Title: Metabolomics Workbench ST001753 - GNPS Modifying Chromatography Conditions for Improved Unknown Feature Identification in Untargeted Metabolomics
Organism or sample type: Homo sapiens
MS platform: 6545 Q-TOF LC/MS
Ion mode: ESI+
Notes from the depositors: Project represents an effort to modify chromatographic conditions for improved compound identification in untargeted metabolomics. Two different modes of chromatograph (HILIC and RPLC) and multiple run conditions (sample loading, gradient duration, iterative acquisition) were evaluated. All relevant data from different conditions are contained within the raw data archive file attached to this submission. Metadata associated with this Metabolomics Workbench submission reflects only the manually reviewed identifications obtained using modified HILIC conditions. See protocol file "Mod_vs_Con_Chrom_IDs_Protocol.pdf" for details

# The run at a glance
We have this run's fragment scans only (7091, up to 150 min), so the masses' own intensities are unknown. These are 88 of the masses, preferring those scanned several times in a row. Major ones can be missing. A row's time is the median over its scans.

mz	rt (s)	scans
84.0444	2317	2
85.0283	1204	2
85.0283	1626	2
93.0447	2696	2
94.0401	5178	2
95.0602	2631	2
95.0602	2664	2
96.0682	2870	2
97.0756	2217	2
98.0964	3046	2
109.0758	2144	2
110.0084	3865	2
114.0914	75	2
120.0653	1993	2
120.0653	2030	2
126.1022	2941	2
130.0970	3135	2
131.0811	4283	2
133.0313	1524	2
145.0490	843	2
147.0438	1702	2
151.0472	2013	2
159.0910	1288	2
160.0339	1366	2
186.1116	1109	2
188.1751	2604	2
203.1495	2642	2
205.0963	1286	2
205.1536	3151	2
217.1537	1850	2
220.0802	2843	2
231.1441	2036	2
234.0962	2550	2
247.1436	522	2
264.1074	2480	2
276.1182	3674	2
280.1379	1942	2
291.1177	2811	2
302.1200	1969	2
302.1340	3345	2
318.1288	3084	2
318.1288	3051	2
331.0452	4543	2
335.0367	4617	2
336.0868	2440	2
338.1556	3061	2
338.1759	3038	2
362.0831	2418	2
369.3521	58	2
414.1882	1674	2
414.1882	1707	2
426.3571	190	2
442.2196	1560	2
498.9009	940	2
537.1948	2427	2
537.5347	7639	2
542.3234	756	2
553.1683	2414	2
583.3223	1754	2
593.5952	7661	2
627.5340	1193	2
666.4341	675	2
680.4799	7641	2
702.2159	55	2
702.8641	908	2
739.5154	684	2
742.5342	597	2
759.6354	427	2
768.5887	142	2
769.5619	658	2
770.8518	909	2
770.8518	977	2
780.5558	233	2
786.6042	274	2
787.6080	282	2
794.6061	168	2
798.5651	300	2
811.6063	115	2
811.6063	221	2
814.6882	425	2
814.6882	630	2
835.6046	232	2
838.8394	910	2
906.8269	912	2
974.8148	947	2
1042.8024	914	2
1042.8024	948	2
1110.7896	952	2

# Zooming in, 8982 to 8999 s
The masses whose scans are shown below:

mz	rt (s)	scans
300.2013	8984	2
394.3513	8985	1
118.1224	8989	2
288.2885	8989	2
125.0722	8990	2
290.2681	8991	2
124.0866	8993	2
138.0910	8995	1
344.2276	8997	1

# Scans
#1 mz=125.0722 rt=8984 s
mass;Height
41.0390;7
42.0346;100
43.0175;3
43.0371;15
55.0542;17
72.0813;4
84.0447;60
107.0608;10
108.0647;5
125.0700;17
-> Composition C6H9N2O+; not identified further.

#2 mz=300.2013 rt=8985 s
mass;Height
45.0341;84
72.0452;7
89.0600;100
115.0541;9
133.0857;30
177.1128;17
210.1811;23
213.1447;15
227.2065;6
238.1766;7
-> Likely Hexaethylene glycol, OCCOCCOCCOCCOCCOCCO (C12H26O7, [M+NH4]+).
Structure candidates for C12H26O7 [M+NH4]+, most likely first: Hexaethylene glycol, OCCOCCOCCOCCOCCOCCO (88%); not listed (12%)

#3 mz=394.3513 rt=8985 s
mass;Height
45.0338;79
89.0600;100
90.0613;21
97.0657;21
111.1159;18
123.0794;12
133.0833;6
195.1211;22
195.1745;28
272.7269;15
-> Best ion formula, uncertain: C21H48NO5+. The call may need more than this one scan.

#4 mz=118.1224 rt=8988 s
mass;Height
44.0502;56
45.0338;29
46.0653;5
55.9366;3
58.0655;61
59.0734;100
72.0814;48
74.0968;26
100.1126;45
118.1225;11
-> Likely N,N-Diethylethanolamine, CCN(CC)CCO (C6H15NO, [M+H]+). Likely class: Organonitrogen compounds.
Structure candidates for C6H15NO [M+H]+, most likely first: N,N-Diethylethanolamine, CCN(CC)CCO (80%); not listed (20%)

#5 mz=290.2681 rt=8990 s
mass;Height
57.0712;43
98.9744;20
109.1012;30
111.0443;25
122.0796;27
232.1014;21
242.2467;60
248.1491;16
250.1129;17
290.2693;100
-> Best ion formula, uncertain: C16H36NO3+.

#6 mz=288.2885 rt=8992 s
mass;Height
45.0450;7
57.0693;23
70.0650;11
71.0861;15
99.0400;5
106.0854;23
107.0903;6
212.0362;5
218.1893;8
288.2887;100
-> Composition C17H38NO2+; not identified further. Likely class: Fatty Acyls.

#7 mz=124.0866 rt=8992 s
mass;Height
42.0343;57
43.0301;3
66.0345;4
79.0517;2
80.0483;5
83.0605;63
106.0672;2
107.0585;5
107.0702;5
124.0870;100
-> Composition C6H10N3+; not identified further.

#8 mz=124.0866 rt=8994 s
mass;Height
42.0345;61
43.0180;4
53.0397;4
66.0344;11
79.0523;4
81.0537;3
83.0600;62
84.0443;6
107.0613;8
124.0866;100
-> Composition C6H10N3+; not identified further.

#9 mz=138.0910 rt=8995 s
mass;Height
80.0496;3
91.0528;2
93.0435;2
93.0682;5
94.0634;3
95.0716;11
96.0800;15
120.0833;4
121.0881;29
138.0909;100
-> Ion C8H12NO+, likely [M+H]+ of C8H11NO; structure open.
Structure candidates, most likely first: 2,4,6-Trimethylpyridine 1-oxide, Cc1cc(C)[n+]([O-])c(C)c1 as [M+H]+ (25%); 1-hydroxy-2,4,5-trimethylpyridin-1-ium, Cc1cc(C)[n+](O)cc1C as [M]+ (13%); 1-hydroxy-2,3,6-trimethylpyridin-1-ium, Cc1ccc(C)[n+](O)c1C as [M]+ (9%); 1-hydroxy-2,3,4-trimethylpyridin-1-ium, Cc1cc[n+](O)c(C)c1C as [M]+ (7%); 2,3,5-trimethyl-1-oxidopyridin-1-ium, Cc1cc(C)c(C)[n+]([O-])c1 as [M+H]+ (4%); not listed (42%)

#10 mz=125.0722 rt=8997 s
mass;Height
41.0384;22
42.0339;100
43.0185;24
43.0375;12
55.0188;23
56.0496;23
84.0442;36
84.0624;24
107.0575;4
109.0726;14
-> Composition C6H9N2O+; not identified further.

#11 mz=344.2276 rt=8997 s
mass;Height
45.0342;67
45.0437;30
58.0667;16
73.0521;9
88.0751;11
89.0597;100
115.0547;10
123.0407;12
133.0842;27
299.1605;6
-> By mass alone: 115.0547 C9H7+, 89.0597 C4H9O2+, 88.0751 C4H10NO+, 45.0342 C2H5O+.

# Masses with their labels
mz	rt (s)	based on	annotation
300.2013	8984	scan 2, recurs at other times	likely Hexaethylene glycol, C12H26O7 [M+NH4]+, usually a lab contaminant (perhaps background, or a peak's tail)
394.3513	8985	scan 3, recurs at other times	tentatively C21H48NO5+ (perhaps background, or a peak's tail)
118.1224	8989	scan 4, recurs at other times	likely N,N-Diethylethanolamine, C6H15NO [M+H]+, usually a lab contaminant (perhaps background, or a peak's tail)
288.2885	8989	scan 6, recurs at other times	C17H38NO2+ (perhaps background, or a peak's tail)
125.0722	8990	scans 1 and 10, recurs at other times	C6H9N2O+ (perhaps background, or a peak's tail)
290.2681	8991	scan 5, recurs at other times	tentatively C16H36NO3+ (perhaps background, or a peak's tail)
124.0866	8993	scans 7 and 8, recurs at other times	C6H10N3+ (perhaps background, or a peak's tail)
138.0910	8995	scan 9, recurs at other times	probably C8H11NO [M+H]+ (perhaps background, or a peak's tail)
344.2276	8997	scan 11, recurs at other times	unknown (perhaps background, or a peak's tail)